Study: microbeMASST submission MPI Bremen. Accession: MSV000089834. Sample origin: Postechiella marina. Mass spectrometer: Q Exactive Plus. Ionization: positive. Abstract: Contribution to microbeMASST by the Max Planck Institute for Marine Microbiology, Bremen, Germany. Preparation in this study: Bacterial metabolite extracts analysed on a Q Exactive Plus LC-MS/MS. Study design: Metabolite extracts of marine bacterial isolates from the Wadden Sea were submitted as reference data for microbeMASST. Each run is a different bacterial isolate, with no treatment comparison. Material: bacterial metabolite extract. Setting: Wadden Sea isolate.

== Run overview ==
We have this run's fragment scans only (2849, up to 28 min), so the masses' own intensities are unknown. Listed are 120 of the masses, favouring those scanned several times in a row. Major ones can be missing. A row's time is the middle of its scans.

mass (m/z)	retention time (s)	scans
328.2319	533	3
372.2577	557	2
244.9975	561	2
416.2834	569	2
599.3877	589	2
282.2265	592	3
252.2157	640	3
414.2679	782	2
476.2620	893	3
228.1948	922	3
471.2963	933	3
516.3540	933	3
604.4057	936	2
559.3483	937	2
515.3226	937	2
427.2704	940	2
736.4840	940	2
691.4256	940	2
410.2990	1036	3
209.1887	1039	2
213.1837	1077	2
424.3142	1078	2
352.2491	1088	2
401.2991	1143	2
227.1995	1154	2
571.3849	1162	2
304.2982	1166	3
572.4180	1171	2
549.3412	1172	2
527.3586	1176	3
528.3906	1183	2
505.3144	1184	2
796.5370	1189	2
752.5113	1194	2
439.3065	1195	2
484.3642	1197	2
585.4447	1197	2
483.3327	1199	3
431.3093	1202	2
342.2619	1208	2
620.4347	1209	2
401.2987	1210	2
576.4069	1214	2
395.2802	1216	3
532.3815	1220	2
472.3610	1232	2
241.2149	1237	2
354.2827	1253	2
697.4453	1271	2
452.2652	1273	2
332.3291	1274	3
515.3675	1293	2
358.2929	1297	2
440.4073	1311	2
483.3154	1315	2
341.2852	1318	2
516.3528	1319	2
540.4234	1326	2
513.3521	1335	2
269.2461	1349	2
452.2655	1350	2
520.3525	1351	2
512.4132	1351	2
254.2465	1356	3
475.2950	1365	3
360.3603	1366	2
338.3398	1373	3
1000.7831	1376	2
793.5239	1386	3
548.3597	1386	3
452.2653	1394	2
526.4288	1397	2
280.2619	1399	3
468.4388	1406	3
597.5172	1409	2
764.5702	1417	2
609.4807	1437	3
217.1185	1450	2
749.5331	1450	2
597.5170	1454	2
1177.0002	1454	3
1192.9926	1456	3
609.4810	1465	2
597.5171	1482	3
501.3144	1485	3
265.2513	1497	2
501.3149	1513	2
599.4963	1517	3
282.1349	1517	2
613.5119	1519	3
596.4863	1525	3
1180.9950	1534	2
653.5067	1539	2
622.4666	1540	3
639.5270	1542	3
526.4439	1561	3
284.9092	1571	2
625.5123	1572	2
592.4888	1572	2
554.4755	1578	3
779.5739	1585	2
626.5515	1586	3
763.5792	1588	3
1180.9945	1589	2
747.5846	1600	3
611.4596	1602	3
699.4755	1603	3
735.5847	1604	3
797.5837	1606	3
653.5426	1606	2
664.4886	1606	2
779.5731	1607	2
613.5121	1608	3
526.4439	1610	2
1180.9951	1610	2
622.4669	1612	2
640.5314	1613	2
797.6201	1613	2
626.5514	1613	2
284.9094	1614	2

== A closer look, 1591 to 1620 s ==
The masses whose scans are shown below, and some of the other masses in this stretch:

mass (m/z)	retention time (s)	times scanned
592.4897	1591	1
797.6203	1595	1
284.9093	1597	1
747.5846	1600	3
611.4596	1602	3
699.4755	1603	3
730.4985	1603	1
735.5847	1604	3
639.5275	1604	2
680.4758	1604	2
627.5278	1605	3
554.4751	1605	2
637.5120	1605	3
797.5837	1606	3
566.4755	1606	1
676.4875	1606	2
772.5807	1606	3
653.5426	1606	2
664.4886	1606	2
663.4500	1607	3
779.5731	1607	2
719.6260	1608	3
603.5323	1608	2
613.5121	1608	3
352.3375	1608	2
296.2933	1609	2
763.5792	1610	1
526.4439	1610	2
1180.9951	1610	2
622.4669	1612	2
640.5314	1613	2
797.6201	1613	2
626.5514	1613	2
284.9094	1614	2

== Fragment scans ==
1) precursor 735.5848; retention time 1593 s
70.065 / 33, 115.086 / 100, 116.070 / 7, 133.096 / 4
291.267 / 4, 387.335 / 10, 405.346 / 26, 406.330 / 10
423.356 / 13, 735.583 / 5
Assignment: Likely formula C43H78N2O7 ([M+H]+, ion C43H79N2O7+). Estimated probability 0.81. Likely class: Carboxylic acids and derivatives.
Fragment ions:
  70.065: C4H8N+
  115.086: C5H11N2O+
  116.070: C5H10NO2+
  387.335: C25H43N2O+
  405.346: C25H45N2O2+
  406.330: C25H44NO3+
  423.356: C25H47N2O3+
  735.583: precursor

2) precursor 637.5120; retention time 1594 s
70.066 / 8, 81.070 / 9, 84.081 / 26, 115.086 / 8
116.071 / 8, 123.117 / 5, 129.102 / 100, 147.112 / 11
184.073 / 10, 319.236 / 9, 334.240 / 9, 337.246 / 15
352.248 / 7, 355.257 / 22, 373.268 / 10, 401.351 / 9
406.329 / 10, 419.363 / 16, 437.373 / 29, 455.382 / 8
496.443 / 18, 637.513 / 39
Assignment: Likely formula C37H68N2O6 ([M+H]+, ion C37H69N2O6+). Estimated probability 0.76.
Fragment ions:
  70.066: C4H8N+
  81.070: C6H9+
  84.081: C5H10N+
  115.086: C5H11N2O+
  116.071: C5H10NO2+
  123.117: C9H15+
  129.102: C6H13N2O+
  147.112: C6H15N2O2+
  319.236: C19H31N2O2+
  352.248: C20H34NO4+
  373.268: C19H37N2O5+
  401.351: C26H45N2O+
  406.329: C25H44NO3+
  419.363: C26H47N2O2+
  437.373: C26H49N2O3+
  455.382: C26H51N2O4+
  637.513: precursor

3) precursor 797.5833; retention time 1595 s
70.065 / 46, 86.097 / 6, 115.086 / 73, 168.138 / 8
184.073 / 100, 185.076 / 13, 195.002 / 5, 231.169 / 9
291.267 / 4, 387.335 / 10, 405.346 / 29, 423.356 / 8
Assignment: Small ions: 115.086 C5H11N2O+, 86.097 C5H12N+, 70.065 C4H8N+. Commonly read as 70.065 (proline immonium), though other structures fit. No confident formula. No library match.

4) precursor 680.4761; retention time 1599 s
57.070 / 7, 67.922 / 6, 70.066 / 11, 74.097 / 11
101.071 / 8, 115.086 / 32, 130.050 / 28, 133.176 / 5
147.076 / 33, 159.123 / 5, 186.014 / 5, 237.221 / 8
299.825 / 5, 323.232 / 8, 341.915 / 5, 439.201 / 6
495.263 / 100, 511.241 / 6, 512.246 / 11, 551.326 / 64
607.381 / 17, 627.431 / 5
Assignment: Ion formula probably C42H67NO4P+. Another ion of the same compound would help confirm this.

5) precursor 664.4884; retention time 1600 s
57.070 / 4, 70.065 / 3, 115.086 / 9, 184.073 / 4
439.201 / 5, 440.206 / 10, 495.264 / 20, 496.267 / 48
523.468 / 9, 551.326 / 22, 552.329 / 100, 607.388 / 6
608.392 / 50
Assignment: Ion formula C35H71NO8P+; adduct and structure open. This scan alone may not settle the call. Much of the strong signal is not assigned to this ion.

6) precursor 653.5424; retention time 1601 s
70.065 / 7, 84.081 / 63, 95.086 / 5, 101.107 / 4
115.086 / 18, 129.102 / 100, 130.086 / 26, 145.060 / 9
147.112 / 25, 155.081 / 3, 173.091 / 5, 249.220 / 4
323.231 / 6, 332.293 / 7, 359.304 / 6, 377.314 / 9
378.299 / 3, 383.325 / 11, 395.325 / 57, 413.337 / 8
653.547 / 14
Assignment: Likely formula C38H72N2O6 ([M+H]+, ion C38H73N2O6+). This scan alone may not settle the call. Estimated probability 0.71.
Fragment ions:
  70.065: C4H8N+
  84.081: C5H10N+
  95.086: C7H11+
  101.107: C5H13N2+
  115.086: C5H11N2O+
  129.102: C6H13N2O+
  130.086: C6H12NO2+
  145.060: C5H9N2O3+
  147.112: C6H15N2O2+
  173.091: C7H13N2O3+
  323.231: C18H31N2O3+
  359.304: C23H39N2O+
  383.325: C22H43N2O3+
  395.325: C23H43N2O3+
  413.337: C23H45N2O4+
  653.547: precursor

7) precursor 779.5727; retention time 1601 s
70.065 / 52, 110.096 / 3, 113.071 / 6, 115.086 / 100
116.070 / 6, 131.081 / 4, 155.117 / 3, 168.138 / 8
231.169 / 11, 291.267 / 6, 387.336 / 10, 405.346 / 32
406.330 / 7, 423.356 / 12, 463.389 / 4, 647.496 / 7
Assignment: Small ions: 116.070 C5H10NO2+, 115.086 C5H11N2O+, 113.071 C5H9N2O+, 70.065 C4H8N+. Commonly read as 70.065 (proline immonium), though other structures fit. No confident formula. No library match.

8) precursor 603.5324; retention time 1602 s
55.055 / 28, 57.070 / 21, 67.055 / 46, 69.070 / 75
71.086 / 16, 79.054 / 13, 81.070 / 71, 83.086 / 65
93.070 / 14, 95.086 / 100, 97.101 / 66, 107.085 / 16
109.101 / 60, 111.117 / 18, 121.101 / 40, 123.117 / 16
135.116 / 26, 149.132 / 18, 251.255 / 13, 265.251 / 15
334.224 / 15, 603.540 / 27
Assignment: Likely formula C39H72O5 ([M+H-H2O]+, ion C39H71O4+). Estimated probability 0.94. Likely class: Glycerolipids.
Fragment ions:
  55.055: C4H7+
  57.070: C4H9+
  67.055: C5H7+
  69.070: C5H9+
  71.086: C5H11+
  79.054: C6H7+
  81.070: C6H9+
  83.086: C6H11+
  93.070: C7H9+
  95.086: C7H11+
  97.101: C7H13+
  107.085: C8H11+
  109.101: C8H13+
  111.117: C8H15+
  121.101: C9H13+
  123.117: C9H15+
  135.116: C10H15+
  149.132: C11H17+
  265.251: C18H33O+
  603.540: precursor

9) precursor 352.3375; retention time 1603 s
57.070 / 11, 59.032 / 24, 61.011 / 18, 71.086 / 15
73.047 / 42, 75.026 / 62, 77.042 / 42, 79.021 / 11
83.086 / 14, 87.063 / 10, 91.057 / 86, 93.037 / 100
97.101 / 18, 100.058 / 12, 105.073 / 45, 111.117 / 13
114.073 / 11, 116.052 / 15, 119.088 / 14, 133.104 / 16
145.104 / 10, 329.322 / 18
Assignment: Small ions: 111.117 C8H15+, 97.101 C7H13+, 83.086 C6H11+, 71.086 C5H11+, 57.070 C4H9+. No confident formula. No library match.

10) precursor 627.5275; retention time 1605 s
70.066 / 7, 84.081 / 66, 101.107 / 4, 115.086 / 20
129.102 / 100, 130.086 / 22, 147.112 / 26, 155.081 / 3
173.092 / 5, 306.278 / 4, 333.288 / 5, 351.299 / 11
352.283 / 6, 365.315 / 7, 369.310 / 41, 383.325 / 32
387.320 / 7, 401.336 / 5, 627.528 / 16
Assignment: Likely formula C36H70N2O6 ([M+H]+, ion C36H71N2O6+). Estimated probability 0.98.
Fragment ions:
  70.066: C4H8N+
  84.081: C5H10N+
  101.107: C5H13N2+
  115.086: C5H11N2O+
  129.102: C6H13N2O+
  130.086: C6H12NO2+
  147.112: C6H15N2O2+
  173.092: C7H13N2O3+
  333.288: C21H37N2O+
  351.299: C21H39N2O2+
  352.283: C21H38NO3+
  365.315: C22H41N2O2+
  369.310: C21H41N2O3+
  383.325: C22H43N2O3+
  387.320: C21H43N2O4+
  401.336: C22H45N2O4+
  627.528: precursor

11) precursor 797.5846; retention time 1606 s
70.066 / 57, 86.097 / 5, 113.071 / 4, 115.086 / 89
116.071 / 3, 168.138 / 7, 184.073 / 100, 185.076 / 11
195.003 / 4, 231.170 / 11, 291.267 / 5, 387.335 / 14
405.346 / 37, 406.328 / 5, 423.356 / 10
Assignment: Small ions: 115.086 C5H11N2O+, 70.066 C4H8N+. Commonly read as 70.066 (proline immonium), though other structures fit. No confident formula. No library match.

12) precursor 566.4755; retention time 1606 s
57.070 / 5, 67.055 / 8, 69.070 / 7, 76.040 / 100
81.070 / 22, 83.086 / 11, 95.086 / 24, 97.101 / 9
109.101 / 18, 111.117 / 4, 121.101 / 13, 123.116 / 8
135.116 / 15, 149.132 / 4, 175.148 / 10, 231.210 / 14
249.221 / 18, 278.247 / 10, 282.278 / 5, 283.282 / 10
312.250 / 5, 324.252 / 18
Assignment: Ion formula C34H64NO5+; adduct and structure open. Estimated probability 1.00.
Fragment ions:
  57.070: C4H9+
  67.055: C5H7+
  69.070: C5H9+
  76.040: C2H6NO2+
  81.070: C6H9+
  83.086: C6H11+
  95.086: C7H11+
  97.101: C7H13+
  109.101: C8H13+
  111.117: C8H15+
  121.101: C9H13+
  123.116: C9H15+
  135.116: C10H15+
  149.132: C11H17+
  175.148: C13H19+
  231.210: C17H27+
  249.221: C17H29O+
  278.247: C18H32NO+
  282.278: C18H36NO+
  324.252: C19H34NO3+

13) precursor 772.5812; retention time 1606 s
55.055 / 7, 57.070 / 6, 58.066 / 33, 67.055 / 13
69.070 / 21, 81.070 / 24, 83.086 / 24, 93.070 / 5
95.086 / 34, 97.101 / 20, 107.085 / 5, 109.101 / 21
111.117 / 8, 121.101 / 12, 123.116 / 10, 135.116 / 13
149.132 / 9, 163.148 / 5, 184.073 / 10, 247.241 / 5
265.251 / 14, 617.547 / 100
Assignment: Lipid PE 38:2 (C43H82NO8P, [M+H]+); chains and positions are not fixed. Estimated probability 0.97.
Fragment ions:
  55.055: C4H7+
  57.070: C4H9+
  58.066: C3H8N+
  67.055: C5H7+
  69.070: C5H9+
  81.070: C6H9+
  83.086: C6H11+
  93.070: C7H9+
  95.086: C7H11+
  97.101: C7H13+
  107.085: C8H11+
  109.101: C8H13+
  111.117: C8H15+
  121.101: C9H13+
  123.116: C9H15+
  135.116: C10H15+
  149.132: C11H17+
  163.148: C12H19+
  184.073: C5H15NO4P+
  247.241: C18H31+
  265.251: C18H33O+
  617.547: C40H73O4+

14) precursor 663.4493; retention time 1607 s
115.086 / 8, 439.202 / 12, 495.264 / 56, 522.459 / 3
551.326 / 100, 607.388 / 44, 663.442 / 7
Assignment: [M+H]+, C42H63O4P, CC(C)(C)c1ccc(OP(=O)(Oc2ccc(C(C)(C)C)cc2C(C)(C)C)Oc2ccc(C(C)(C)C)cc2C(C)(C)C)c(C(C)(C)C)c1, Tris(2,4-di-tert-butylphenyl)phosphate [level 2].
Fragment ions:
  439.202: C26H32O4P+
  495.264: C30H40O4P+
  551.326: C34H48O4P+
  607.388: C38H56O4P+ (loss of C4H8)

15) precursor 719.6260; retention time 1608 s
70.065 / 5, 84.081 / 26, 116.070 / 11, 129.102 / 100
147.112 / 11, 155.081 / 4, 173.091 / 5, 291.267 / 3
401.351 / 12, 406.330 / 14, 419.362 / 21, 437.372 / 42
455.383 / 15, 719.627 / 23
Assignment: Tentatively CCCCCCCC=CCCCCCCCC(=O)OC(CCCC=CCCCCCCCC)CCCCCCCC(=O)NC(CCCN)C(=O)O or a related isomer (C44H82N2O5, [M+H]+). Estimated probability 0.52.
Fragment ions:
  70.065: C4H8N+
  84.081: C5H10N+
  116.070: C5H10NO2+
  129.102: C6H13N2O+
  147.112: C6H15N2O2+
  155.081: C7H11N2O2+
  173.091: C7H13N2O3+
  401.351: C26H45N2O+
  406.330: C25H44NO3+
  419.362: C26H47N2O2+
  437.372: C26H49N2O3+
  455.383: C26H51N2O4+
  719.627: precursor

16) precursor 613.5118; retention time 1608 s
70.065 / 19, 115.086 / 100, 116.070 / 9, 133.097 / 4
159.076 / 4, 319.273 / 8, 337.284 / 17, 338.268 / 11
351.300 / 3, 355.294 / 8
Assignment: Likely formula C35H68N2O6 ([M+H]+, ion C35H69N2O6+). Estimated probability 0.99.
Chance of each structure for C35H68N2O6 [M+H]+:
  CC(C)CCCCCCCCCC(O)CC(=O)OC(CCCCCCCCCC(C)C)CC(=O)NC(CCCN)C(=O)O (in silico) 13%
  something else 87%
Fragment ions:
  70.065: C4H8N+
  115.086: C5H11N2O+
  116.070: C5H10NO2+
  133.097: C5H13N2O2+
  319.273: C20H35N2O+
  337.284: C20H37N2O2+
  338.268: C20H36NO3+
  355.294: C20H39N2O3+

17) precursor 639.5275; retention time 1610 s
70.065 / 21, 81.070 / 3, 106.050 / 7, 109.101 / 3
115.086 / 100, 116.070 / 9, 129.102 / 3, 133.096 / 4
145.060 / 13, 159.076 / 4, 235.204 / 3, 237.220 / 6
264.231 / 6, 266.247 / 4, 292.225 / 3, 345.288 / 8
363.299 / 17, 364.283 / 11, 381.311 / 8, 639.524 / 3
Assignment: Likely formula C37H70N2O6 ([M+H]+, ion C37H71N2O6+). This scan alone may not settle the call. Estimated probability 0.85.
Fragment ions:
  70.065: C4H8N+
  106.050: C3H8NO3+
  115.086: C5H11N2O+
  116.070: C5H10NO2+
  145.060: C5H9N2O3+
  237.220: C16H29O+
  264.231: C17H30NO+
  345.288: C22H37N2O+
  363.299: C22H39N2O2+
  364.283: C22H38NO3+
  381.311: C22H41N2O3+
  639.524: precursor

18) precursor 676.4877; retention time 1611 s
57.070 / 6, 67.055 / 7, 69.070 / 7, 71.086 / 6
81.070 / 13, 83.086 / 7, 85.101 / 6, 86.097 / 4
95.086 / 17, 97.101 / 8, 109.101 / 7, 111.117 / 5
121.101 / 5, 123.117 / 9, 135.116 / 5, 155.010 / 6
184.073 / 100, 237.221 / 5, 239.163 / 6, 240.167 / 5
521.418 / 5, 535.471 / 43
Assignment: Ion formula C36H71NO8P+; adduct and structure open. Estimated probability 1.00.
Fragment ions:
  57.070: C4H9+
  67.055: C5H7+
  69.070: C5H9+
  71.086: C5H11+
  81.070: C6H9+
  83.086: C6H11+
  85.101: C6H13+
  86.097: C5H12N+
  95.086: C7H11+
  97.101: C7H13+
  109.101: C8H13+
  111.117: C8H15+
  121.101: C9H13+
  123.117: C9H15+
  135.116: C10H15+
  155.010: C3H8O5P+
  184.073: C5H15NO4P+
  237.221: C16H29O+
  239.163: C14H23O3+
  521.418: C32H57O5+
  535.471: C34H63O4+

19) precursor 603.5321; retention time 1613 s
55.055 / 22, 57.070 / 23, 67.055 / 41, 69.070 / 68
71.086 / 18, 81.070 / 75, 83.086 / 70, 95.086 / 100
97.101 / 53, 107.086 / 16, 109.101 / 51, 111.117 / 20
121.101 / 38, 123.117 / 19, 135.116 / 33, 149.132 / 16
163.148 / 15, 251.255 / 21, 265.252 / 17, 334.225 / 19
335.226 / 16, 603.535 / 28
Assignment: Likely formula C39H72O5 ([M+H-H2O]+, ion C39H71O4+). Estimated probability 0.93.
Fragment ions:
  55.055: C4H7+
  57.070: C4H9+
  67.055: C5H7+
  69.070: C5H9+
  71.086: C5H11+
  81.070: C6H9+
  83.086: C6H11+
  95.086: C7H11+
  97.101: C7H13+
  107.086: C8H11+
  109.101: C8H13+
  111.117: C8H15+
  121.101: C9H13+
  123.117: C9H15+
  135.116: C10H15+
  149.132: C11H17+
  163.148: C12H19+
  265.252: C18H33O+
  603.535: precursor

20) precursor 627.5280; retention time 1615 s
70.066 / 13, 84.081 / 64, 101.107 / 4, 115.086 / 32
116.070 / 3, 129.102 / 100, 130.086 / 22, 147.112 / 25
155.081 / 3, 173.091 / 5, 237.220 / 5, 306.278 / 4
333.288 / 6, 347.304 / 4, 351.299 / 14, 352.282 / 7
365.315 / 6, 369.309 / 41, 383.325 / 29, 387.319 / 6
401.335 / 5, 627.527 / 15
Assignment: Likely formula C36H70N2O6 ([M+H]+, ion C36H71N2O6+). Estimated probability 0.98.
Fragment ions:
  70.066: C4H8N+
  84.081: C5H10N+
  101.107: C5H13N2+
  115.086: C5H11N2O+
  129.102: C6H13N2O+
  130.086: C6H12NO2+
  147.112: C6H15N2O2+
  173.091: C7H13N2O3+
  237.220: C16H29O+
  306.278: C20H36NO+
  333.288: C21H37N2O+
  351.299: C21H39N2O2+
  365.315: C22H41N2O2+
  369.309: C21H41N2O3+
  383.325: C22H43N2O3+
  387.319: C21H43N2O4+
  627.527: precursor

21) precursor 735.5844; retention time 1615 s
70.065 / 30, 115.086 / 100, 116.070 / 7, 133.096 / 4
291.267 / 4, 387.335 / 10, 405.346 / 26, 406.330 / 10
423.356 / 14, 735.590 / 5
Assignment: Likely formula C43H78N2O7 ([M+H]+, ion C43H79N2O7+). Estimated probability 0.81. Likely class: Carboxylic acids and derivatives.
Fragment ions:
  70.065: C4H8N+
  115.086: C5H11N2O+
  116.070: C5H10NO2+
  291.267: C20H35O+
  387.335: C25H43N2O+
  405.346: C25H45N2O2+
  406.330: C25H44NO3+
  423.356: C25H47N2O3+
  735.590: precursor

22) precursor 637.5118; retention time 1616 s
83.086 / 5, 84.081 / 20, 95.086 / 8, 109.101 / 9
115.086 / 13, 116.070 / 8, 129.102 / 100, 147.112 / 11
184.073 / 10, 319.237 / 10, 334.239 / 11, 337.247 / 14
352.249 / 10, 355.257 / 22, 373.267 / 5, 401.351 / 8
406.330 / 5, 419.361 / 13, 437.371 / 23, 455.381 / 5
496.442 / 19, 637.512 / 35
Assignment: Likely formula C37H68N2O6 ([M+H]+, ion C37H69N2O6+). Estimated probability 0.76.
Fragment ions:
  83.086: C6H11+
  84.081: C5H10N+
  95.086: C7H11+
  109.101: C8H13+
  115.086: C5H11N2O+
  116.070: C5H10NO2+
  129.102: C6H13N2O+
  147.112: C6H15N2O2+
  319.237: C19H31N2O2+
  334.239: C23H30N2+•
  337.247: C19H33N2O3+
  355.257: C19H35N2O4+
  373.267: C19H37N2O5+
  401.351: C26H45N2O+
  406.330: C25H44NO3+
  419.361: C26H47N2O2+
  637.512: precursor

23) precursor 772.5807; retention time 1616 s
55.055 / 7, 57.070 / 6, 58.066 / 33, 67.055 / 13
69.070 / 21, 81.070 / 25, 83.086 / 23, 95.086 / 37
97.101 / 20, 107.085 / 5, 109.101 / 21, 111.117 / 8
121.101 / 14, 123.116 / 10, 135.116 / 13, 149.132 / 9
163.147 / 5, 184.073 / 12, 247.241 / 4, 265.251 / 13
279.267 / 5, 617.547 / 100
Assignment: Lipid PE 38:2 (C43H82NO8P, [M+H]+); chains and positions are not fixed. Estimated probability 0.97.
Fragment ions:
  55.055: C4H7+
  57.070: C4H9+
  58.066: C3H8N+
  67.055: C5H7+
  69.070: C5H9+
  81.070: C6H9+
  83.086: C6H11+
  95.086: C7H11+
  97.101: C7H13+
  107.085: C8H11+
  109.101: C8H13+
  111.117: C8H15+
  121.101: C9H13+
  123.116: C9H15+
  135.116: C10H15+
  149.132: C11H17+
  163.147: C12H19+
  184.073: C5H15NO4P+
  247.241: C18H31+
  265.251: C18H33O+
  279.267: C19H35O+
  617.547: C40H73O4+

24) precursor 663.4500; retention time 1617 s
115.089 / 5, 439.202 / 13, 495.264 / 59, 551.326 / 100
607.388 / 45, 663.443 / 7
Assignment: Tris(2,4-di-tert-butylphenyl)phosphate, C42H63O4P, [M+H]+, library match (level 2). SMILES CC(C)(C)c1ccc(OP(=O)(Oc2ccc(C(C)(C)C)cc2C(C)(C)C)Oc2ccc(C(C)(C)C)cc2C(C)(C)C)c(C(C)(C)C)c1.
Fragment ions:
  439.202: C26H32O4P+
  495.264: C30H40O4P+
  551.326: C34H48O4P+
  607.388: C38H56O4P+ (loss of C4H8)

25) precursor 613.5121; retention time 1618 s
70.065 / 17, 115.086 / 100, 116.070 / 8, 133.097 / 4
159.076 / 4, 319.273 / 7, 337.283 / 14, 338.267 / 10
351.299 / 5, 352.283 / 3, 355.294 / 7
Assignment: Likely formula C35H68N2O6 ([M+H]+, ion C35H69N2O6+). Estimated probability 0.99.
Chance of each structure for C35H68N2O6 [M+H]+:
  CC(C)CCCCCCCCCC(O)CC(=O)OC(CCCCCCCCCC(C)C)CC(=O)NC(CCCN)C(=O)O (in silico) 13%
  something else 87%
Fragment ions:
  70.065: C4H8N+
  115.086: C5H11N2O+
  116.070: C5H10NO2+
  319.273: C20H35N2O+
  337.283: C20H37N2O2+
  338.267: C20H36NO3+
  351.299: C21H39N2O2+
  355.294: C20H39N2O3+

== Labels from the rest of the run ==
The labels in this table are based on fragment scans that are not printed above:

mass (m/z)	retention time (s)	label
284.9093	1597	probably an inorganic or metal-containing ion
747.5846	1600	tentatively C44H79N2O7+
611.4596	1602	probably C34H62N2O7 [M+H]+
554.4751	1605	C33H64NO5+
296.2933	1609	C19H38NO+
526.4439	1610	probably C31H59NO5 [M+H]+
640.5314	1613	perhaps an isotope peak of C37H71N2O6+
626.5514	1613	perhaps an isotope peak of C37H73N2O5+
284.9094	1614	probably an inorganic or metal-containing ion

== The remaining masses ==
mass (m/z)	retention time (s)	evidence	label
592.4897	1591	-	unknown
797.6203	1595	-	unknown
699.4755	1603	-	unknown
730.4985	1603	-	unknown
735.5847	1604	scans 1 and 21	probably C43H78N2O7 [M+H]+
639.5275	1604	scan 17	probably C37H70N2O6 [M+H]+
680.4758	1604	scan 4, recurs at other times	tentatively C42H67NO4P+ (perhaps background, or a peak's tail)
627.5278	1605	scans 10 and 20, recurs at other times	probably C36H70N2O6 [M+H]+ (perhaps background, or a peak's tail)
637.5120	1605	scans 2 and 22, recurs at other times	probably C37H68N2O6 [M+H]+ (perhaps background, or a peak's tail)
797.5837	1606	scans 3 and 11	unknown
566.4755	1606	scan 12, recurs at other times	C34H64NO5+ (perhaps background, or a peak's tail)
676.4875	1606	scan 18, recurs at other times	C36H71NO8P+ (perhaps background, or a peak's tail)
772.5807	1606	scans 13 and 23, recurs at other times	PE 38:2, C43H82NO8P [M+H]+ (perhaps background, or a peak's tail)
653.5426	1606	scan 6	probably C38H72N2O6 [M+H]+
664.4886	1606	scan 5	probably C35H71NO8P+ (the spectrum may be mixed)
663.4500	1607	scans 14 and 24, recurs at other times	putatively Tris(2,4-di-tert-butylphenyl)phosphate, C42H63O4P [M+H]+, usually a lab contaminant (perhaps background, or a peak's tail)
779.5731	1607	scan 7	unknown
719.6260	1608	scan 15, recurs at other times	tentatively CCCCCCCC=CCCCCCCCC(=O)OC(CCCC=CCCCCCCCC)CCCCCCCC(=O)NC(CCCN)C(=O)O or an isomer, C44H82N2O5 [M+H]+ (perhaps background, or a peak's tail)
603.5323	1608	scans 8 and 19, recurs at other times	probably C39H72O5 [M+H-H2O]+ (perhaps background, or a peak's tail)
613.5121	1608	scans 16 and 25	probably C35H68N2O6 [M+H]+
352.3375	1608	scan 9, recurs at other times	unknown (perhaps background, or a peak's tail)
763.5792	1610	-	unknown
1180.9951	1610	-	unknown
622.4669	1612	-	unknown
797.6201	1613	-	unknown